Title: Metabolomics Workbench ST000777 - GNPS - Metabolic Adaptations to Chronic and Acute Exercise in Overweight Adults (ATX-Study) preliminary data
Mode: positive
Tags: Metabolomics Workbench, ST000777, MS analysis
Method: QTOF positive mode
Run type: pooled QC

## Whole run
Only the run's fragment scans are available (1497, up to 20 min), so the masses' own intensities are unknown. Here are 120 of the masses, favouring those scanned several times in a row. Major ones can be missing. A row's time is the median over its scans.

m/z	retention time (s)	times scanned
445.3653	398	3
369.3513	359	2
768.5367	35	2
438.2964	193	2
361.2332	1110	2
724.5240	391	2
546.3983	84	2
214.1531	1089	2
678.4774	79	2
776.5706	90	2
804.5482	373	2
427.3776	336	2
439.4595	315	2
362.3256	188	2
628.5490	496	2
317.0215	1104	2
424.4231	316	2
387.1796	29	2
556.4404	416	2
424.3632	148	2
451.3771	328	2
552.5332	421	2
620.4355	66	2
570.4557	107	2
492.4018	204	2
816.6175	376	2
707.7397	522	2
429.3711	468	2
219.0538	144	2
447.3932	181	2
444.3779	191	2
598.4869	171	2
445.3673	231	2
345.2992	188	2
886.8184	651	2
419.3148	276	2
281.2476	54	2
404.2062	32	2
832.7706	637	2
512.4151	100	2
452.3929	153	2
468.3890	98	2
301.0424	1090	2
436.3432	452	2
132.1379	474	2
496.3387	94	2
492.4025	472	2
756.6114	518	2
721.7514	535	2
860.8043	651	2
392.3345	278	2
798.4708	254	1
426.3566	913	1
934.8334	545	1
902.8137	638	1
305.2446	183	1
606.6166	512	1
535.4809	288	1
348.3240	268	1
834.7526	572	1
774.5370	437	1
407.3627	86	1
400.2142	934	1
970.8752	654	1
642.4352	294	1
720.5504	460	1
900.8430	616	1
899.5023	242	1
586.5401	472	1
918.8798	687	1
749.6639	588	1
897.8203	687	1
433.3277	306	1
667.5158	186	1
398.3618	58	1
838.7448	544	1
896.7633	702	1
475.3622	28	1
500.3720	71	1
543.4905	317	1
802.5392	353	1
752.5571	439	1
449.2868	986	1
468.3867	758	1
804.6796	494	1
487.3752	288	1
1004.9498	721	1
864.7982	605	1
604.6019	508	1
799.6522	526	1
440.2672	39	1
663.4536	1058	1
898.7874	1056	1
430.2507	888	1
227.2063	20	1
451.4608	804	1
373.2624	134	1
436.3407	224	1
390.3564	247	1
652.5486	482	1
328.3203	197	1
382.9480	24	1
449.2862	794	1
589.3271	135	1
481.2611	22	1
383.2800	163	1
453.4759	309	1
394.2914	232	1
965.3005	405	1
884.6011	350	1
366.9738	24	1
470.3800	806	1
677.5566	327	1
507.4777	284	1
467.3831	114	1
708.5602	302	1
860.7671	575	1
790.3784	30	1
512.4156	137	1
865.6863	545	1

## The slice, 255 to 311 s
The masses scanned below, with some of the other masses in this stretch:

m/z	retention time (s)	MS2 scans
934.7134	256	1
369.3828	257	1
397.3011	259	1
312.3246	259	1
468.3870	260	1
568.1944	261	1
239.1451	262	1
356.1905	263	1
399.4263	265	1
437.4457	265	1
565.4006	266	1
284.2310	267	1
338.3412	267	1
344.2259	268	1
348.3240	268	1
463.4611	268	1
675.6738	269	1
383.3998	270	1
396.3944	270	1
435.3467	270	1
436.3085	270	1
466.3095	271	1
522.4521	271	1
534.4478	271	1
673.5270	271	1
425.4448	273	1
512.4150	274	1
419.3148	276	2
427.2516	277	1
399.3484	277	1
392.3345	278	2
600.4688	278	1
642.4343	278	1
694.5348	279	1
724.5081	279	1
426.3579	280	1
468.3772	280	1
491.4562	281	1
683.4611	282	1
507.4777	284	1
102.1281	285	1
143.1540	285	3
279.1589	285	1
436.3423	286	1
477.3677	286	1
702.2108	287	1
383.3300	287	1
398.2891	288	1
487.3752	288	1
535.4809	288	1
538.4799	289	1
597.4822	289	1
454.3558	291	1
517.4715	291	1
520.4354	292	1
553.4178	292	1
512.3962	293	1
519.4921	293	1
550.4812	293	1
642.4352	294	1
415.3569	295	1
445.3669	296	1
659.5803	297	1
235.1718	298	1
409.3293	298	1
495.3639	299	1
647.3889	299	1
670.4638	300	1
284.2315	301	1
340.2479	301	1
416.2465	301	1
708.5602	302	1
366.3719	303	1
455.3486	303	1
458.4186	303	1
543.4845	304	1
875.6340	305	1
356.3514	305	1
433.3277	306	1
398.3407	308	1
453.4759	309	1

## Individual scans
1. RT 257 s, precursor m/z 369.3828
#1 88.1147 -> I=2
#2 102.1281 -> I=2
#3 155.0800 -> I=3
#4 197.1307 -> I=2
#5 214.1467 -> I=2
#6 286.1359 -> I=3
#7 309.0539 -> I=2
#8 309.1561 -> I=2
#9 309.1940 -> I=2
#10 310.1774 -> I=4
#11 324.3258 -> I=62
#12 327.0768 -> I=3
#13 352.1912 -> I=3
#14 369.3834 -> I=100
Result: C23H49N2O+; most likely C23H48N2O as [M+H]+. No structure assigned. A better scan would help confirm this.
Possible structures for C23H48N2O [M+H]+ (probability): Stearamidopropyl dimethylamine, CCCCCCCCCCCCCCCCCC(=O)NCCCN(C)C 41%; N-[3-(dimethylamino)propyl]-16-methylheptadecanamide, CC(C)CCCCCCCCCCCCCCC(=O)NCCCN(C)C 23%; N-[1-(dimethylamino)propan-2-yl]octadecanamide, CCCCCCCCCCCCCCCCCC(=O)NC(C)CN(C)C 7%; something else 29%
Peaks: 324.3258: C21H42NO+ loss of C2H7N; 369.3834: C23H49N2O+ (precursor)

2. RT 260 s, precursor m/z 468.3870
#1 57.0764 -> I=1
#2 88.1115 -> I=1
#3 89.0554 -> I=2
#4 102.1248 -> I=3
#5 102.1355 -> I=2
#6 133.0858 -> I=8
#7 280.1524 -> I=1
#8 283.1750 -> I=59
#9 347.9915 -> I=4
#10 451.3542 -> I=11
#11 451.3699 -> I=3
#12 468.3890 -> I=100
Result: Best ion formula, uncertain: C24H54NO7+. The call may need more than this one scan.
Peaks: 283.1750: C12H27O7+; 468.3890: C24H54NO7+ (precursor)

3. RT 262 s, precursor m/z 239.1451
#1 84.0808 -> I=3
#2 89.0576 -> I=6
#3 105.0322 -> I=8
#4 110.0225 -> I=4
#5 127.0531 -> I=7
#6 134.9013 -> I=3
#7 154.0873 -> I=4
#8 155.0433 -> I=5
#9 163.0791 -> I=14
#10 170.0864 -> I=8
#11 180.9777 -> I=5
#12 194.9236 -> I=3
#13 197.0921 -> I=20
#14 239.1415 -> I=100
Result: No formula scored well. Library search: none.

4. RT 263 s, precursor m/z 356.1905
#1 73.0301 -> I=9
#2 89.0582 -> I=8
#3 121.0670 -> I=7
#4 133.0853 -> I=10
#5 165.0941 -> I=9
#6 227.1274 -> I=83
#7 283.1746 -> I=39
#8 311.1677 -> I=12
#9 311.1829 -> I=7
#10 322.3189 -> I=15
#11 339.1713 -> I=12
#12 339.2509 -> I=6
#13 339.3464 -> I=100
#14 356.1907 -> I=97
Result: Best ion formula, uncertain: C14H30NO9+. The call may need more than this one scan.

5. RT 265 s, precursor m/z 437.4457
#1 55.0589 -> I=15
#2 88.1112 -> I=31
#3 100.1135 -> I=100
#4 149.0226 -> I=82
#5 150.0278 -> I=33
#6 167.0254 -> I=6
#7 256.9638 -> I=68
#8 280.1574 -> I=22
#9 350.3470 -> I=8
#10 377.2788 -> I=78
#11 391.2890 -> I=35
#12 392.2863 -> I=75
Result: Best ion formula, uncertain: C28H57N2O+. A better scan would help confirm this.

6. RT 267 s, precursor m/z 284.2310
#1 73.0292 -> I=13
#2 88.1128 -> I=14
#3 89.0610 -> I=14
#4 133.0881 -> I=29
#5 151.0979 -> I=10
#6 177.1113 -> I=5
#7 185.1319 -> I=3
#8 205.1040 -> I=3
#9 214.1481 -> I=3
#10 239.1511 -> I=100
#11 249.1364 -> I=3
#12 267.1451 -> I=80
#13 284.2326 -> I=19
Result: By mass alone: 88.1128 C5H14N+, 73.0292 C3H5O2+. No formula scored well. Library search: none.

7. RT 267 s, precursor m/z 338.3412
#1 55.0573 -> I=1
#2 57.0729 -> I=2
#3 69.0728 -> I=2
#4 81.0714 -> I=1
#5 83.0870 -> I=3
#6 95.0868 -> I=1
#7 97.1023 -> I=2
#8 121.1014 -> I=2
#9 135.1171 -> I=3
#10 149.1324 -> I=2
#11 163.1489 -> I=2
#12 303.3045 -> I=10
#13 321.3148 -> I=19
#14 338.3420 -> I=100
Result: Composition C22H44NO+; not identified further.
Peaks: 121.1014: C9H13+; 135.1171: C10H15+; 149.1324: C11H17+; 163.1489: C12H19+; 303.3045: C22H39+ loss of H2O + NH3; 321.3148: C22H41O+ loss of NH3; 338.3420: C22H44NO+ (precursor)

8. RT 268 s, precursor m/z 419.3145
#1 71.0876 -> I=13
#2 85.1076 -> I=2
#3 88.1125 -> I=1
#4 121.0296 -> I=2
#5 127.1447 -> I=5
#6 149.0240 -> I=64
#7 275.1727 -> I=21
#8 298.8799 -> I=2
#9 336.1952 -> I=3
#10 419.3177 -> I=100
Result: C26H43O4+; most likely C26H42O4 as [M+H]+. No structure assigned.
Peaks: 149.0240: C8H5O3+; 419.3177: C26H43O4+ (precursor)

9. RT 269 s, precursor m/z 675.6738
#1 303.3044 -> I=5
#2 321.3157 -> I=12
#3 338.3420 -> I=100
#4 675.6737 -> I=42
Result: Composition C44H87N2O2+; not identified further.
Peaks: 303.3044: C22H39+; 321.3157: C22H41O+; 338.3420: C22H44NO+; 675.6737: C44H87N2O2+ (precursor)

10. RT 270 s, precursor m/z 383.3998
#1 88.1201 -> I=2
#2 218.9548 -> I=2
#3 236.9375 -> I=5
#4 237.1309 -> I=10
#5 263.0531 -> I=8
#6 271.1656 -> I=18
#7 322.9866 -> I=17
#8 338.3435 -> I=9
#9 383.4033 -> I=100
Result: Best ion formula, uncertain: C24H51N2O+. A better scan would help confirm this.

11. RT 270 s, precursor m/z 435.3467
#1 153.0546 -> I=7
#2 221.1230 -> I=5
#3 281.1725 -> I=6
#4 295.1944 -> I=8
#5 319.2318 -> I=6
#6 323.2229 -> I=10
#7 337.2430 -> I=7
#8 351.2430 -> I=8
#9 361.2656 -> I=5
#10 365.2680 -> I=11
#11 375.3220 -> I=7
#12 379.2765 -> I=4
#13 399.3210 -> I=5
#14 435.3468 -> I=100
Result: Best ion formula, uncertain: C27H47O4+.

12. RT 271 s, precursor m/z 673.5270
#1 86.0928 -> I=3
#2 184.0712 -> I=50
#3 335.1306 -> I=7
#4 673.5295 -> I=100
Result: Best ion formula, uncertain: C37H74N2O6P+. This ion alone may not settle the call.

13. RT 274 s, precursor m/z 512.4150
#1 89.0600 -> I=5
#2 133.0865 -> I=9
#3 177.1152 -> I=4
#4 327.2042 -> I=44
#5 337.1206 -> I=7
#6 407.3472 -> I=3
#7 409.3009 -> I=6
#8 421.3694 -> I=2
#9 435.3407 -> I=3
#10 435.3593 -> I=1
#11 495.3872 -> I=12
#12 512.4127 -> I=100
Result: Best ion formula, uncertain: C26H58NO8+. A better scan would help confirm this.

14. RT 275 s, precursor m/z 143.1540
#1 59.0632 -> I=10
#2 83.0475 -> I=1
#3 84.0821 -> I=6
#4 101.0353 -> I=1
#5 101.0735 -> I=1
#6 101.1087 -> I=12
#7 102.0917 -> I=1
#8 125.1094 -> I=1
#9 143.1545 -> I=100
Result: Best ion formula, uncertain: C8H19N2+. A better scan would help confirm this.

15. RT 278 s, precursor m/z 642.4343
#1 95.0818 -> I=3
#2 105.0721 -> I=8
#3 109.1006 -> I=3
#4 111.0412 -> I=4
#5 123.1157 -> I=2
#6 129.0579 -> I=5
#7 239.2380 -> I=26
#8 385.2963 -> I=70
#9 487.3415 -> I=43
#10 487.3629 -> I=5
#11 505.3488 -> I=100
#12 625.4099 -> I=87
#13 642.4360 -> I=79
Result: Mass differences fit NH3 to 625.4099. No formula scored well. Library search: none.

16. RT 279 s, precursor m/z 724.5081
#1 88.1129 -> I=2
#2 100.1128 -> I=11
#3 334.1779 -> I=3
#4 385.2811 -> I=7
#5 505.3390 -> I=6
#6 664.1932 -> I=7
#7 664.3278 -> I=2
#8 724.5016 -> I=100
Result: By mass alone: 100.1128 C6H14N+, 88.1129 C5H14N+. No formula scored well. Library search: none.

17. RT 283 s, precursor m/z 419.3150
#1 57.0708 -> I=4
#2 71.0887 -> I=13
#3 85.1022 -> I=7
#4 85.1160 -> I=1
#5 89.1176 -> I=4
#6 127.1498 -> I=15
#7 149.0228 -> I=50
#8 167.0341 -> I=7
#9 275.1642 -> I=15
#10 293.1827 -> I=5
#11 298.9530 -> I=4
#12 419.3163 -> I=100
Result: Tentatively Diisononyl phthalate, CC(C)CCCCCCOC(=O)c1ccccc1C(=O)OCCCCCCC(C)C or a related isomer (C26H42O4, [M+H]+). A better scan would help confirm this.
Peaks: 57.0708: C4H9+; 149.0228: C8H5O3+; 167.0341: C8H7O4+; 275.1642: C17H23O3+; 419.3163: C26H43O4+ (precursor)

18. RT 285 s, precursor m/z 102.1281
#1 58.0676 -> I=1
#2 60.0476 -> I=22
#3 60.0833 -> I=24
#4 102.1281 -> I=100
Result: Best ion formula, uncertain: C6H16N+.

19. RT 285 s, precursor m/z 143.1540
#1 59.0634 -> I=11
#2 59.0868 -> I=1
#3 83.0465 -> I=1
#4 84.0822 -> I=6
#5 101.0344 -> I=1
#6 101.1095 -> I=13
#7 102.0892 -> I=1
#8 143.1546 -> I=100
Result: Best ion formula, uncertain: C8H19N2+. A better scan would help confirm this.

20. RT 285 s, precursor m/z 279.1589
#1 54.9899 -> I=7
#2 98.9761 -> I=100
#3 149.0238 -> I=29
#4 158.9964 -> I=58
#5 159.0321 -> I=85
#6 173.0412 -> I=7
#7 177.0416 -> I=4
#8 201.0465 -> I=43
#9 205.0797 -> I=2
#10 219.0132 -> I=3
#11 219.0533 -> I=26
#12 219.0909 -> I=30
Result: Reads as calcium adduct ion (CaC10H27N2O4+).

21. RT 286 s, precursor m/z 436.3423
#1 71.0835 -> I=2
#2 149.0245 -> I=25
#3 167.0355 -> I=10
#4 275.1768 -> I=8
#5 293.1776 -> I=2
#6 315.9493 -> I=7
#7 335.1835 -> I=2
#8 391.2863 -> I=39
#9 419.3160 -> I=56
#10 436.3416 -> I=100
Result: [M+NH4]+ of C26H42O4; probably Diisononyl phthalate, CC(C)CCCCCCOC(=O)c1ccccc1C(=O)OCCCCCCC(C)C or a near isomer.
Peaks: 391.2863: C24H39O4+ loss of C2H7N; 419.3160: C26H43O4+ loss of NH3; 436.3416: C26H46NO4+ (precursor)

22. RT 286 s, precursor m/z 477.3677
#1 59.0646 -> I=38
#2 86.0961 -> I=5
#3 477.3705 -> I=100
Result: Composition C28H49N2O4+; not identified further. This ion alone may not settle the call.

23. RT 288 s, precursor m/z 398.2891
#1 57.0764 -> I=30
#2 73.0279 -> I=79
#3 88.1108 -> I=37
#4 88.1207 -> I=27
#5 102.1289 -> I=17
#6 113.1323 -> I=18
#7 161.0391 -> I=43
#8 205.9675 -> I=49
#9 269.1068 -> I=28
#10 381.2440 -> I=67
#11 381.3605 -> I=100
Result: By mass alone: 113.1323 C8H17+, 73.0279 C3H5O2+. No formula scored well. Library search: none.

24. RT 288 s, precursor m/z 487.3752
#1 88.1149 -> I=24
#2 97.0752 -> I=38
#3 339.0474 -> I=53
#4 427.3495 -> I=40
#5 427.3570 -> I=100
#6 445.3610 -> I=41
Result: Mass differences fit C2H4O2 to 427.3570. By mass alone: 97.0752 C5H9N2+. No formula scored well. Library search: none.

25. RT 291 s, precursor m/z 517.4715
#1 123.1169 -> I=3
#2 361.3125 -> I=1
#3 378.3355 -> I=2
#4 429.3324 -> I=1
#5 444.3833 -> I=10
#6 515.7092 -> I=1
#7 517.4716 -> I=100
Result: Ranked ion formulas (unconfirmed): C33H61N2O2+ 0.81. The first would be C33H60N2O2 as [M+H]+. Assuming C33H61N2O2+: assigned product ions: 444.3833 C29H50NO2+, 378.3355 C24H44NO2+, 123.1169 C9H15+. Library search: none.

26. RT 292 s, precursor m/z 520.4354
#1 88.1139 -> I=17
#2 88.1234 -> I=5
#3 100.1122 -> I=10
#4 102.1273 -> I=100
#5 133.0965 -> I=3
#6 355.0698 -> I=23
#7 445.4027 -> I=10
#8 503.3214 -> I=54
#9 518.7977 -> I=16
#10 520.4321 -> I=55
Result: Mass differences fit C2H5NO2 to 445.4027. By mass alone: 102.1273 C6H16N+, 100.1122 C6H14N+. No formula scored well. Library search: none.

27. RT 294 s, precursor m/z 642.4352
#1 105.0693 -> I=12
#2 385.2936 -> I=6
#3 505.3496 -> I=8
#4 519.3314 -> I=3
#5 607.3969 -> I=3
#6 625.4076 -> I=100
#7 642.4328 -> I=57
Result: Best ion formula, uncertain: C38H60NO7+.
Peaks: 105.0693: C8H9+; 385.2936: C22H41O5+; 505.3496: C30H49O6+; 625.4076: C38H57O7+ loss of NH3; 642.4328: C38H60NO7+ (precursor)

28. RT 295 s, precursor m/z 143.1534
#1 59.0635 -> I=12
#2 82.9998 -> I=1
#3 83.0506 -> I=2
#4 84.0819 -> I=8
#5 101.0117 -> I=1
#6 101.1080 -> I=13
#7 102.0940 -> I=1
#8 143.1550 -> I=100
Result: C8H19N2+; most likely C8H18N2 as [M+H]+. No structure assigned.

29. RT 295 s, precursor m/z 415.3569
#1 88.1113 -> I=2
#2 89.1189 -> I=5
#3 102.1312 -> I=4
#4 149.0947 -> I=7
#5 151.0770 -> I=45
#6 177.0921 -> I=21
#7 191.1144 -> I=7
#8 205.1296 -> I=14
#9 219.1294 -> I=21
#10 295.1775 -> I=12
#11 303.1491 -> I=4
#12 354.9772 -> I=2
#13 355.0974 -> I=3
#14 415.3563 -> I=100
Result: Best ion formula, uncertain: C28H47O2+. A better scan would help confirm this.

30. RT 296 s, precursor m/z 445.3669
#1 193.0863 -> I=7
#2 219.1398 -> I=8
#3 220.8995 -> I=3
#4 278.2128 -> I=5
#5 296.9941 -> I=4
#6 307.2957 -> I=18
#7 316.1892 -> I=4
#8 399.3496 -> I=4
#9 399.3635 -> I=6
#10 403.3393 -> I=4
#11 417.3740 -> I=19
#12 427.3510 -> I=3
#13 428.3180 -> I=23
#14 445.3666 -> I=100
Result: Composition C29H49O3+; not identified further. A better scan would help confirm this.

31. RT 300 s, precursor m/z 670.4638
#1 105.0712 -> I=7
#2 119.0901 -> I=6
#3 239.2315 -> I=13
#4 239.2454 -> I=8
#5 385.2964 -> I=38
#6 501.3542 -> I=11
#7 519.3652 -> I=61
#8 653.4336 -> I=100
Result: Ranked ion formulas (unconfirmed): C35H64N3O9+ 0.49. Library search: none.

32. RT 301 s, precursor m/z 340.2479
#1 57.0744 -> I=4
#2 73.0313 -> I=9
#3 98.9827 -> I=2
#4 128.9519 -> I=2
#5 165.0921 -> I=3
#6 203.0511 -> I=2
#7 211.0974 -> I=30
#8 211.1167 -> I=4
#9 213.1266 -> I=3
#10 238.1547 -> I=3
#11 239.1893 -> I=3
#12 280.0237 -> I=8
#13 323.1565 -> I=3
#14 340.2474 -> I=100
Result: Best ion formula, uncertain: C19H34NO4+.
Peaks: 211.0974: C11H15O4+; 340.2474: C19H34NO4+ (precursor)

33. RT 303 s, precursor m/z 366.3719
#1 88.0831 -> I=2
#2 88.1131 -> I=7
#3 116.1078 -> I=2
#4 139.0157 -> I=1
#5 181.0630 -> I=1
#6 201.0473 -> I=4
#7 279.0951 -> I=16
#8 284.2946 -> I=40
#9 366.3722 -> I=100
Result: Tentatively N-cyclohexyloctadecanamide, CCCCCCCCCCCCCCCCCC(=O)NC1CCCCC1 or a related isomer (C24H47NO, [M+H]+).
Peaks: 116.1078: C6H14NO+; 284.2946: C18H38NO+ loss of C6H10; 366.3722: C24H48NO+ (precursor)

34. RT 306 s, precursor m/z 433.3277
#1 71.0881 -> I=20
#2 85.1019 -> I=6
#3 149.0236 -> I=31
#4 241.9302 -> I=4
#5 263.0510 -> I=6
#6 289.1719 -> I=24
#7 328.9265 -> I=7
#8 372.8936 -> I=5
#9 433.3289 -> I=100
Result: Best ion formula, uncertain: C27H45O4+.

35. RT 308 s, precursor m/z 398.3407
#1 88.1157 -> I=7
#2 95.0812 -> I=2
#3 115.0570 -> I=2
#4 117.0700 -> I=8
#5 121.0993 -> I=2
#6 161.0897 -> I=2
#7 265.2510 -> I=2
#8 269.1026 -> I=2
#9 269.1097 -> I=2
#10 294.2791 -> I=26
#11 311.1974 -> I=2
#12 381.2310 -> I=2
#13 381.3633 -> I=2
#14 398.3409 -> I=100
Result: By mass alone: 117.0700 C9H9+. Ranked ion formulas (unconfirmed): C27H44NO+ 0.40. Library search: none.

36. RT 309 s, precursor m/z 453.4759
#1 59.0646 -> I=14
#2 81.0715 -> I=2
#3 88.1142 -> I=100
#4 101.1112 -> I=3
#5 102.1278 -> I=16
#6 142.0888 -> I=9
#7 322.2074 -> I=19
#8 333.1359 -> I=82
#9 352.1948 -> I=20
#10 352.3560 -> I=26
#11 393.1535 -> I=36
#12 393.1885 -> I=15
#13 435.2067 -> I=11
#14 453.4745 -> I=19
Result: Best ion formula, uncertain: C29H61N2O+. A better scan would help confirm this.

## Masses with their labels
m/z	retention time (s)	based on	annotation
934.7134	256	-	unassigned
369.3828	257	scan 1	probably C23H48N2O [M+H]+
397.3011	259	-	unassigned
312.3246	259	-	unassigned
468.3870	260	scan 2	tentatively C24H54NO7+
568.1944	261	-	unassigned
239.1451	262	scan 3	unassigned
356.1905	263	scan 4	tentatively C14H30NO9+
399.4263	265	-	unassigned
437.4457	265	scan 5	tentatively C28H57N2O+
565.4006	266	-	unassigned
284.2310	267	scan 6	unassigned
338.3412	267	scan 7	C22H44NO+
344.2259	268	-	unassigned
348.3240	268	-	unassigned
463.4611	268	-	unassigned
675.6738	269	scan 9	C44H87N2O2+
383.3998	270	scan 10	tentatively C24H51N2O+
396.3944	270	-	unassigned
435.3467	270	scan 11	tentatively C27H47O4+
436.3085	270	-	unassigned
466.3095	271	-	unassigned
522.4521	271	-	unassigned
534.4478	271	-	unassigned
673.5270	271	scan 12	tentatively C37H74N2O6P+
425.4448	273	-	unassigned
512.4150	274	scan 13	tentatively C26H58NO8+
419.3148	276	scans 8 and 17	tentatively Diisononyl phthalate or an isomer, C26H42O4 [M+H]+, usually a lab contaminant
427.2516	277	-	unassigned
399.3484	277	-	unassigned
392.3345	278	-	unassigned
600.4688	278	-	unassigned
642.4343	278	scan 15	unassigned
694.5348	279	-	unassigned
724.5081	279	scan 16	unassigned
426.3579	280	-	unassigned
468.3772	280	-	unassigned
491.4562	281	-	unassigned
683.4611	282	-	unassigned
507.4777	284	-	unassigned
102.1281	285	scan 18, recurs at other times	tentatively C6H16N+ (perhaps background, or a peak's tail)
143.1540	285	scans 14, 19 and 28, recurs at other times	probably C8H18N2 [M+H]+ (perhaps background, or a peak's tail)
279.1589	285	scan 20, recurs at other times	probably a calcium adduct ion (perhaps background, or a peak's tail)
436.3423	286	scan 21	likely Diisononyl phthalate or an isomer, C26H42O4 [M+NH4]+, usually a lab contaminant
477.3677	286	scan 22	probably C28H49N2O4+
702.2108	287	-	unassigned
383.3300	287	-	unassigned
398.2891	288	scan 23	unassigned
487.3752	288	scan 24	unassigned
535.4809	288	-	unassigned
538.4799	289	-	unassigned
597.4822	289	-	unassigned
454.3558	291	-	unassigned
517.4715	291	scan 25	unassigned
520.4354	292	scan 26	unassigned
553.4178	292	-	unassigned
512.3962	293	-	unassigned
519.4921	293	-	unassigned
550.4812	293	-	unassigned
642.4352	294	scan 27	tentatively C38H60NO7+
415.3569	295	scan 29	tentatively C28H47O2+
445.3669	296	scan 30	probably C29H49O3+
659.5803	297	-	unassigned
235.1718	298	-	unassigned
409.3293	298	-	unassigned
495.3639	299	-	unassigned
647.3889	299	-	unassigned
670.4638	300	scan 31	unassigned
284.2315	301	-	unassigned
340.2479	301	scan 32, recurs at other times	tentatively C19H34NO4+ (perhaps background, or a peak's tail)
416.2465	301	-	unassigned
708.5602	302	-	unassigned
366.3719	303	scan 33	tentatively N-cyclohexyloctadecanamide or an isomer, C24H47NO [M+H]+, usually a lab contaminant
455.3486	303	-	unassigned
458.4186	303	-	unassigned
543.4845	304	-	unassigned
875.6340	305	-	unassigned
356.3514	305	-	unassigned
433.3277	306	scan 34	tentatively C27H45O4+
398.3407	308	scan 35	unassigned
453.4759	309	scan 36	tentatively C29H61N2O+